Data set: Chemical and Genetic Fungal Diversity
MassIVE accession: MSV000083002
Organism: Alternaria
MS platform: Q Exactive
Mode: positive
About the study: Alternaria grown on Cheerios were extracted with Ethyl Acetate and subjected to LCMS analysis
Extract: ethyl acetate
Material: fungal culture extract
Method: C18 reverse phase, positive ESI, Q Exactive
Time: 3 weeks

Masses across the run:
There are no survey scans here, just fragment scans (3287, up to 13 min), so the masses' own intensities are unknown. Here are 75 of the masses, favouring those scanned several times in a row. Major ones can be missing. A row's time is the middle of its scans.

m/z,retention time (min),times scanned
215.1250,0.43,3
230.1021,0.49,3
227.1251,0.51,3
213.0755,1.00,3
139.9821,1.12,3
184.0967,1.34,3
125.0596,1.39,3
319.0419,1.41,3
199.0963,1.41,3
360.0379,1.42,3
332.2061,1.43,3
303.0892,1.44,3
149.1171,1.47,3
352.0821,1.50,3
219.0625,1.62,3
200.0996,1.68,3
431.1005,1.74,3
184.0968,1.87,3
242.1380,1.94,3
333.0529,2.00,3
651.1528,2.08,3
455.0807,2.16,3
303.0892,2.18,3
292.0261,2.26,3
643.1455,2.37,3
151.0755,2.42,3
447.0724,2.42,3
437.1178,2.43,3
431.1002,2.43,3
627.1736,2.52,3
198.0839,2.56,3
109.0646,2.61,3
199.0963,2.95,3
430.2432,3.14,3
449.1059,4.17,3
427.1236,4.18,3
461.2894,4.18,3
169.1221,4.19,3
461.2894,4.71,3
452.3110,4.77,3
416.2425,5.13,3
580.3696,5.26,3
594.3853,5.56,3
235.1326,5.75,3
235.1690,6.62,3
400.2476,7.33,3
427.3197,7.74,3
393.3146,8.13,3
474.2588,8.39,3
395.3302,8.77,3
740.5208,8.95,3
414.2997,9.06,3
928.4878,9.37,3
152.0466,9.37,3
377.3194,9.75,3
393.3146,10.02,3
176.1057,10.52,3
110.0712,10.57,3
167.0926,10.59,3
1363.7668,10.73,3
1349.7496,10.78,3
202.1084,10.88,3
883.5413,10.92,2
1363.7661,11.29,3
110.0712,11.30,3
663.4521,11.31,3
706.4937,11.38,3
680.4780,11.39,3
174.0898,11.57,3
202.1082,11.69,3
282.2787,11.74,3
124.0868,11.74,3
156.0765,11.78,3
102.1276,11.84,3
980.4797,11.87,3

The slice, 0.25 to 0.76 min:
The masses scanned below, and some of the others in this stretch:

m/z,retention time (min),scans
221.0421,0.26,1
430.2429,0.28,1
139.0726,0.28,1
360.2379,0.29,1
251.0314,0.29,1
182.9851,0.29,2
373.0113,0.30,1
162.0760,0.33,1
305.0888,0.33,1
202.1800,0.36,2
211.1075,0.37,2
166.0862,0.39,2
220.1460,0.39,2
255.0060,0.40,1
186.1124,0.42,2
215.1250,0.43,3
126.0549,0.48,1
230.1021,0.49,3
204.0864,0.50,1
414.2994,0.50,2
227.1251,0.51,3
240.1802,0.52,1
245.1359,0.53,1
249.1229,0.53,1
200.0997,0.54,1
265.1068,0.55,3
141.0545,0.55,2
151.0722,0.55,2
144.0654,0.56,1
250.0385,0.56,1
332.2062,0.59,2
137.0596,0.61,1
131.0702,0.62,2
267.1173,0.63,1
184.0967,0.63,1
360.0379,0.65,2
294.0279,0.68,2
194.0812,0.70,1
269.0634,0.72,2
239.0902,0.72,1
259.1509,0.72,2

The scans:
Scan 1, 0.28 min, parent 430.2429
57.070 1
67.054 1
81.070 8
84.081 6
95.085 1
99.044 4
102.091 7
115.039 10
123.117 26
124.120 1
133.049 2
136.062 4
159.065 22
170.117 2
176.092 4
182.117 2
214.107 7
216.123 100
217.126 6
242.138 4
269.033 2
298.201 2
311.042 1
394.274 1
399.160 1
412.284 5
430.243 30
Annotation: [M+H]+ of C21H35NO8, probably COC(=O)CCC(=O)OCCN1C(C)(C)CC(OC(=O)CCC(=O)OC)CC1(C)C.
Peak assignments:
- 81.070 C6H9+
- 84.081 C5H10N+ tetrahydropyridinium (piperidine type)
- 99.044 C5H7O2+
- 102.091 C5H12NO+
- 115.039 C5H7O3+ from *C(=O)CCC(=O)OC
- 123.117 C9H15+
- 159.065 C7H11O4+ from *CCOC(=O)CCC(=O)OC
- 176.092 C7H14NO4+
- 214.107 C10H16NO4+
- 216.123 C10H18NO4+
- 242.138 C12H20NO4+ (loss of C9H16O4)
- 430.243 C21H36NO8+ (precursor)
Candidates for C21H35NO8 [M+H]+, with the chance of each:
- 0.77 COC(=O)CCC(=O)OCCN1C(C)(C)CC(OC(=O)CCC(=O)OC)CC1(C)C
- 0.23 something else

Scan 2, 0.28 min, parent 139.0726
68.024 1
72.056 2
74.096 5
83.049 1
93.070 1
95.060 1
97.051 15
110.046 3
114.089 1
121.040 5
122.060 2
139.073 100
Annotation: The ion is C4H7N6+. Possibly formed in the source.

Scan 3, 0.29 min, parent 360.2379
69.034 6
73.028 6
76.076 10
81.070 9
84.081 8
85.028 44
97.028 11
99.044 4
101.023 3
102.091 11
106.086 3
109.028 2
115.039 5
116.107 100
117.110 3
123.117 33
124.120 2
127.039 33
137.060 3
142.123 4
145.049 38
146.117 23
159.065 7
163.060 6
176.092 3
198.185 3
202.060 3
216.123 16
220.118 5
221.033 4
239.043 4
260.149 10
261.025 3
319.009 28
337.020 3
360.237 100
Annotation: Ion formula probably C18H34NO6+.
Peak assignments:
- 69.034 C4H5O+
- 73.028 C3H5O2+
- 76.076 C3H10NO+
- 81.070 C6H9+
- 84.081 C5H10N+
- 85.028 C4H5O2+
- 97.028 C5H5O2+
- 102.091 C5H12NO+
- 115.039 C5H7O3+
- 116.107 C6H14NO+
- 123.117 C9H15+
- 127.039 C6H7O3+
- 142.123 C8H16NO+
- 145.049 C6H9O4+
- 146.117 C7H16NO2+
- 159.065 C7H11O4+
- 163.060 C6H11O5+ (loss of C12H23NO)
- 216.123 C10H18NO4+ (loss of C8H16O2)
- 220.118 C9H18NO5+ (loss of C9H16O)
- 260.149 C12H22NO5+ (loss of C6H12O)
- 360.237 C18H34NO6+ (precursor)

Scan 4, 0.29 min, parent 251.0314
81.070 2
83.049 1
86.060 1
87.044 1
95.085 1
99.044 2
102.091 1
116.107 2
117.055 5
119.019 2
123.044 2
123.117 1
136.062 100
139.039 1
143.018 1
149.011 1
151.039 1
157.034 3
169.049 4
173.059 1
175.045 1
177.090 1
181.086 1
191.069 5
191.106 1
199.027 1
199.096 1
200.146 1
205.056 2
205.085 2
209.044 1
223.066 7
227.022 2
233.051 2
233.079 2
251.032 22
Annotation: The ion is C10H12KO5+. This ion alone may not settle the call. Much of the strong signal is not assigned to this ion.

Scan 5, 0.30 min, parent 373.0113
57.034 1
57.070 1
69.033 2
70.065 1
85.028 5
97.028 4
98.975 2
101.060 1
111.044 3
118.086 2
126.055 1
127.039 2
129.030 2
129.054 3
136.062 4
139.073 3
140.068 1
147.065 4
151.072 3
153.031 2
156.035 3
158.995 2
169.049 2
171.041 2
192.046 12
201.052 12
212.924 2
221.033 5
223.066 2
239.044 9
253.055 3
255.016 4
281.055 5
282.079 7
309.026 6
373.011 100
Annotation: By mass alone: 169.049 C8H9O4+, 147.065 C6H11O4+, 136.062 C5H6N5+, 129.054 C6H9O3+, 127.039 C6H7O3+, 126.055 C6H8NO2+, 118.086 C5H12NO2+, 111.044 C6H7O2+, 101.060 C5H9O2+, 97.028 C5H5O2+, 85.028 C4H5O2+, 70.065 C4H8N+, 69.033 C4H5O+, 57.070 C4H9+, 57.034 C3H5O+.

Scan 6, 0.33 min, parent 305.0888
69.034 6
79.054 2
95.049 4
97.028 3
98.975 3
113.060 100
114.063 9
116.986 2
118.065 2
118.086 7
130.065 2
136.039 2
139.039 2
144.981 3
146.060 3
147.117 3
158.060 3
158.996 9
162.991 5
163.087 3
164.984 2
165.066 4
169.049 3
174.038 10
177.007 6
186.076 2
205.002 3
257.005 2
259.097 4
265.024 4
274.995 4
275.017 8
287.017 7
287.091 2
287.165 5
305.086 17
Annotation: [M+Na]+ of C16H14N2O3; best candidate, uncertain: bendazac, O=C(O)COc1nn(Cc2ccccc2)c2ccccc12.
Peak assignments:
- 69.034 C4H5O+
- 95.049 C6H7O+
- 113.060 C6H9O2+ (loss of C10H5N2NaO)
- 305.086 C16H14N2NaO3+ (precursor)
Candidates for C16H14N2O3 [M+Na]+, with the chance of each:
- 0.56 bendazac, O=C(O)COc1nn(Cc2ccccc2)c2ccccc12
- 0.44 something else

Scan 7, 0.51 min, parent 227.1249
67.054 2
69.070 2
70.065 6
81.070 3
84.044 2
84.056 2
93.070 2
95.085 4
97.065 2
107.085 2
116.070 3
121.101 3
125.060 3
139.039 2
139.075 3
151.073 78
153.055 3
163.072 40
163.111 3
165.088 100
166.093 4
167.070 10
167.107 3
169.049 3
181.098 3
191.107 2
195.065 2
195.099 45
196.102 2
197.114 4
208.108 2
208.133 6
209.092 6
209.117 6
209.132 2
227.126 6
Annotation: Ion formula probably C10H20NaO4+. The call may need more than this one scan.
Peak assignments:
- 151.073 C7H12NaO2+ (loss of C3H8O2)
- 165.088 C8H14NaO2+ (loss of C2H6O2)
- 195.099 C9H16NaO3+ (loss of CH4O)
- 197.114 C9H18NaO3+ (loss of CH2O)
- 227.126 C10H20NaO4+ (precursor)

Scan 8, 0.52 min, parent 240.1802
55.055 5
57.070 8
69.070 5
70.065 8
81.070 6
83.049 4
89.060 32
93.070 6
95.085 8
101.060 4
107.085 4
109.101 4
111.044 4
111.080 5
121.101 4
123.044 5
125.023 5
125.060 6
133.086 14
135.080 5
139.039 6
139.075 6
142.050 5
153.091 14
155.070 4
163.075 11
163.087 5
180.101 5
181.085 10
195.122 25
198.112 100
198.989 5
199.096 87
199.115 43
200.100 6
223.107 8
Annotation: Ion formula probably C10H26NO5+. This scan alone may not settle the call. Much of the strong signal is not assigned to this ion.

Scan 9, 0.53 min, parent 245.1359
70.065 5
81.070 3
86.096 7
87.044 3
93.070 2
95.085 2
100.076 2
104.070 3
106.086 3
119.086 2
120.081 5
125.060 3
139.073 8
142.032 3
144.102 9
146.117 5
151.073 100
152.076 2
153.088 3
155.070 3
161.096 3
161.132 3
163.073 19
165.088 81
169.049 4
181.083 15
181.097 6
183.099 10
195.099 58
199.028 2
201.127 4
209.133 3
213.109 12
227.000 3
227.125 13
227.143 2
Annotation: Precursor loses H2O to 227.125, CH4O to 213.109. By mass alone: 120.081 C8H10N+, 86.096 C5H12N+.

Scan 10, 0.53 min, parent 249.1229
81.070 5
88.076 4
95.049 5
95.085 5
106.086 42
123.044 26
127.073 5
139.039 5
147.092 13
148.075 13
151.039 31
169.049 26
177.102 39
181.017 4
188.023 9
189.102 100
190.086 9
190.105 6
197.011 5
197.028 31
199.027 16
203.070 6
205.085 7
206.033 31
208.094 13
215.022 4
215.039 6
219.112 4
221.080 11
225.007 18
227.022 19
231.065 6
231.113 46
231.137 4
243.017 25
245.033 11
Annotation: Ion formula probably C13H17N2O3+.
Peak assignments:
- 81.070 C6H9+ (loss of C7H8N2O3)
- 88.076 C4H10NO+ (loss of C9H7NO2)
- 95.049 C6H7O+ (loss of C7H10N2O2)
- 95.085 C7H11+ (loss of C6H6N2O3)
- 106.086 C4H12NO2+ (loss of C9H5NO)
- 123.044 C7H7O2+ (loss of C6H10N2O)
- 139.039 C7H7O3+ (loss of C6H10N2)
- 147.092 C9H11N2+ (loss of C4H6O3)
- 148.075 C9H10NO+ (loss of C4H7NO2)
- 151.039 C8H7O3+ (loss of C5H10N2)
- 177.102 C10H13N2O+ (loss of C3H4O2)
- 189.102 C11H13N2O+ (loss of C2H4O2)
- 190.086 C11H12NO2+ (loss of C2H5NO)
- 203.070 C12H11O3+ (loss of CH6N2)
- 205.085 C12H13O3+ (loss of CH4N2)
- 219.112 C12H15N2O2+ (loss of CH2O)
- 231.113 C13H15N2O2+ (loss of H2O)
Candidates for C13H16N2O3 [M+H]+, with the chance of each:
- 0.14 Cyclic 3-hydroxymelatonin, COc1ccc2c(c1)C1(O)CCN(C(C)=O)C1N2
- 0.06 COc1ccc2c(c1)C1CCN(C(C)=O)C1(O)N2
- 0.06 2-Oxomelatonin, COc1ccc2c(c1)C(CCNC(C)=O)C(=O)N2
- 0.74 something else

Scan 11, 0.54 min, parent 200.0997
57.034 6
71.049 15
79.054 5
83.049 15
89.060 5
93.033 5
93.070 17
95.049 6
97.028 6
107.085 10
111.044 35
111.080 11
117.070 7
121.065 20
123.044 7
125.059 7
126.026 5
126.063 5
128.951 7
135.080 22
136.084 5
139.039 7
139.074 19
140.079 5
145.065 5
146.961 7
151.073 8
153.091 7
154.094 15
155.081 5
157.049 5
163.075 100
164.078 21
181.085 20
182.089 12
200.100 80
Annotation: Likely formula C10H14O4 ([M+H]+, ion C10H15O4+). The selected precursor is its M+1 isotope peak.

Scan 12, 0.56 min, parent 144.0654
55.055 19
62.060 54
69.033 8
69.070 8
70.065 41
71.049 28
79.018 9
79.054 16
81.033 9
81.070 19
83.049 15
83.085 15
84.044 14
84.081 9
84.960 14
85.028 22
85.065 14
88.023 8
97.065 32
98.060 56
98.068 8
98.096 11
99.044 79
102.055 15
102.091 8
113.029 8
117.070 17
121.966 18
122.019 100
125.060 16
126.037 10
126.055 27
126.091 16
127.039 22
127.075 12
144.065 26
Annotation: The ion is C6H10NO3+.
Peak assignments:
- 55.055 C4H7+ (loss of C2H3NO3)
- 62.060 C2H8NO+ (loss of C4H2O2)
- 69.033 C4H5O+ (loss of C2H5NO2)
- 69.070 C5H9+ (loss of CHNO3)
- 70.065 C4H8N+ (loss of C2H2O3)
- 71.049 C4H7O+ (loss of C2H3NO2)
- 79.018 C5H3O+
- 81.033 C5H5O+ (loss of CH5NO2)
- 83.049 C5H7O+ (loss of CH3NO2)
- 84.044 C4H6NO+ (loss of C2H4O2)
- 85.028 C4H5O2+ (loss of C2H5NO)
- 85.065 C5H9O+ (loss of CHNO2)
- 98.060 C5H8NO+ (loss of CH2O2)
- 99.044 C5H7O2+ (loss of CH3NO)
- 102.055 C4H8NO2+ (loss of C2H2O)
- 126.055 C6H8NO2+ (loss of H2O)
- 127.039 C6H7O3+ (loss of NH3)
- 144.065 C6H10NO3+ (precursor)

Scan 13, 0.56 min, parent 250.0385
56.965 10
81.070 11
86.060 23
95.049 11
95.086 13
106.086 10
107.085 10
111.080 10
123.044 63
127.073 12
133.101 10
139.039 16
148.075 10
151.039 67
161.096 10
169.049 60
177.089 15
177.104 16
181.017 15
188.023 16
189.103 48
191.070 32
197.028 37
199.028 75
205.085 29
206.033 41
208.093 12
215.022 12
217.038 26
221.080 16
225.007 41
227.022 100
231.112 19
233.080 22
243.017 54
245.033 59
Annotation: By mass alone: 169.049 C8H9O4+, 139.039 C7H7O3+, 123.044 C7H7O2+, 111.080 C7H11O+, 95.086 C7H11+, 95.049 C6H7O+, 86.060 C4H8NO+, 81.070 C6H9+.

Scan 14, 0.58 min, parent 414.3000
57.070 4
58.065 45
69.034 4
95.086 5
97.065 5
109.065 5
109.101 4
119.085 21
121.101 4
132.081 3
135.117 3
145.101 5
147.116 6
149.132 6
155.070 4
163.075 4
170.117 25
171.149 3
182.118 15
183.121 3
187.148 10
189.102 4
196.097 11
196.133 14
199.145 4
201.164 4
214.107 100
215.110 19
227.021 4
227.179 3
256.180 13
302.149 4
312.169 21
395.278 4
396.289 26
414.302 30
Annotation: Likely formula C26H39NO3 ([M+H]+, ion C26H40NO3+).
Peak assignments:
- 58.065 C3H8N+
- 95.086 C7H11+
- 97.065 C6H9O+
- 109.065 C7H9O+
- 119.085 C9H11+
- 145.101 C11H13+
- 147.116 C11H15+
- 149.132 C11H17+
- 163.075 C10H11O2+
- 170.117 C9H16NO2+
- 182.118 C10H16NO2+
- 187.148 C14H19+
- 196.097 C10H14NO3+
- 196.133 C11H18NO2+
- 396.289 C26H38NO2+ (loss of H2O)
- 414.302 C26H40NO3+ (precursor)
Candidates for C26H39NO3 [M+H]+, with the chance of each:
- 0.08 CC=C(C)C1C=CC2CC(C)CC(C)C2C1C(O)=C1C(=O)C(C(C)CC)N(C)C1=O
- 0.08 Trichobotrysin E, CC=C(C)C1C(C)=CC2CCCC(C)C2C1C(O)=C1C(=O)C(C(C)CC)N(C)C1=O
- 0.84 something else

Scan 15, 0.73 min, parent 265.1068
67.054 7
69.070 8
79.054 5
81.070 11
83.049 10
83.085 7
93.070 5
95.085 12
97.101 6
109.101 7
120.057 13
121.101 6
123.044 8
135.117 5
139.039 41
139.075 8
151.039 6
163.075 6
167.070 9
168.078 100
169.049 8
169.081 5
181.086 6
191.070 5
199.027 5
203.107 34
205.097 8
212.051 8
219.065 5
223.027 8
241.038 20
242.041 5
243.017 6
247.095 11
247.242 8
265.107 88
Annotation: The ion is C14H17O5+.
Peak assignments:
- 67.054 C5H7+ (loss of C9H10O5)
- 69.070 C5H9+ (loss of C9H8O5)
- 79.054 C6H7+ (loss of C8H10O5)
- 81.070 C6H9+ (loss of C8H8O5)
- 83.049 C5H7O+ (loss of C9H10O4)
- 83.085 C6H11+ (loss of C8H6O5)
- 93.070 C7H9+ (loss of C7H8O5)
- 95.085 C7H11+ (loss of C7H6O5)
- 97.101 C7H13+ (loss of C7H4O5)
- 109.101 C8H13+ (loss of C6H4O5)
- 120.057 C8H8O+•
- 121.101 C9H13+ (loss of C5H4O5)
- 123.044 C7H7O2+ (loss of C7H10O3)
- 135.117 C10H15+ (loss of C4H2O5)
- 139.039 C7H7O3+ (loss of C7H10O2)
- 139.075 C8H11O2+ (loss of C6H6O3)
- 151.039 C8H7O3+ (loss of C6H10O2)
- 163.075 C10H11O2+ (loss of C4H6O3)
- 167.070 C9H11O3+ (loss of C5H6O2)
- 168.078 C9H12O3+•
- 169.049 C8H9O4+ (loss of C6H8O)
- 181.086 C10H13O3+ (loss of C4H4O2)
- 191.070 C11H11O3+ (loss of C3H6O2)
- 203.107 C13H15O2+ (loss of CH2O3)
- 219.065 C12H11O4+ (loss of C2H6O)
- 247.095 C14H15O4+ (loss of H2O)
- 265.107 C14H17O5+ (precursor)

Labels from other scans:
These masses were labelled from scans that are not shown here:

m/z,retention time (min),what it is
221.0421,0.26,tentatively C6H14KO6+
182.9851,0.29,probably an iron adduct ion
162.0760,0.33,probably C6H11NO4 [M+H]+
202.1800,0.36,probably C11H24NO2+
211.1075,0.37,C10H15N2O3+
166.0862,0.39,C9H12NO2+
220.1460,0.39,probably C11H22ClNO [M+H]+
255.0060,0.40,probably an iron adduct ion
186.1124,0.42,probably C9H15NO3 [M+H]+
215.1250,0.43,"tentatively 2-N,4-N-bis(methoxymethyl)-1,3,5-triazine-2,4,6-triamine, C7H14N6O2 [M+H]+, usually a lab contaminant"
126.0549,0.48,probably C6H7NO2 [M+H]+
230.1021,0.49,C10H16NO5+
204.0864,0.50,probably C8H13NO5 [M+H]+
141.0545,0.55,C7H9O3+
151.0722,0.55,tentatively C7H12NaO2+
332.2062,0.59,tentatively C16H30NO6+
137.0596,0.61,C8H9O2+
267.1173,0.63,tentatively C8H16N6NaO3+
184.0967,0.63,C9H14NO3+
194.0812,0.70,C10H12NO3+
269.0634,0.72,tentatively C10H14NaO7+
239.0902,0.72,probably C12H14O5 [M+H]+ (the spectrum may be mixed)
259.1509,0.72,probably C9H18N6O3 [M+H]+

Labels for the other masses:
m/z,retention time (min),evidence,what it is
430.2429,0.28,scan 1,"likely COC(=O)CCC(=O)OCCN1C(C)(C)CC(OC(=O)CCC(=O)OC)CC1(C)C, C21H35NO8 [M+H]+, usually a lab contaminant"
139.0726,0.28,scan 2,C4H7N6+
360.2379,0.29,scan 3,tentatively C18H34NO6+
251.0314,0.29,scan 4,probably C10H12KO5+ (the spectrum may be mixed)
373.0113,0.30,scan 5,unknown
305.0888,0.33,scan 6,"tentatively bendazac, C16H14N2O3 [M+Na]+"
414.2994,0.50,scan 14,probably C26H39NO3 [M+H]+
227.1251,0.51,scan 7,tentatively C10H20NaO4+
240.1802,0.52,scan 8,tentatively C10H26NO5+ (the spectrum may be mixed)
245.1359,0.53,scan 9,unknown
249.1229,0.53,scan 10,tentatively C13H17N2O3+
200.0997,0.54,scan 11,perhaps an isotope peak of C10H15O4+
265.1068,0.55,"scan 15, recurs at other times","C14H17O5+ (perhaps background, or a peak's tail)"
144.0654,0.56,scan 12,C6H10NO3+
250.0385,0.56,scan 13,unknown
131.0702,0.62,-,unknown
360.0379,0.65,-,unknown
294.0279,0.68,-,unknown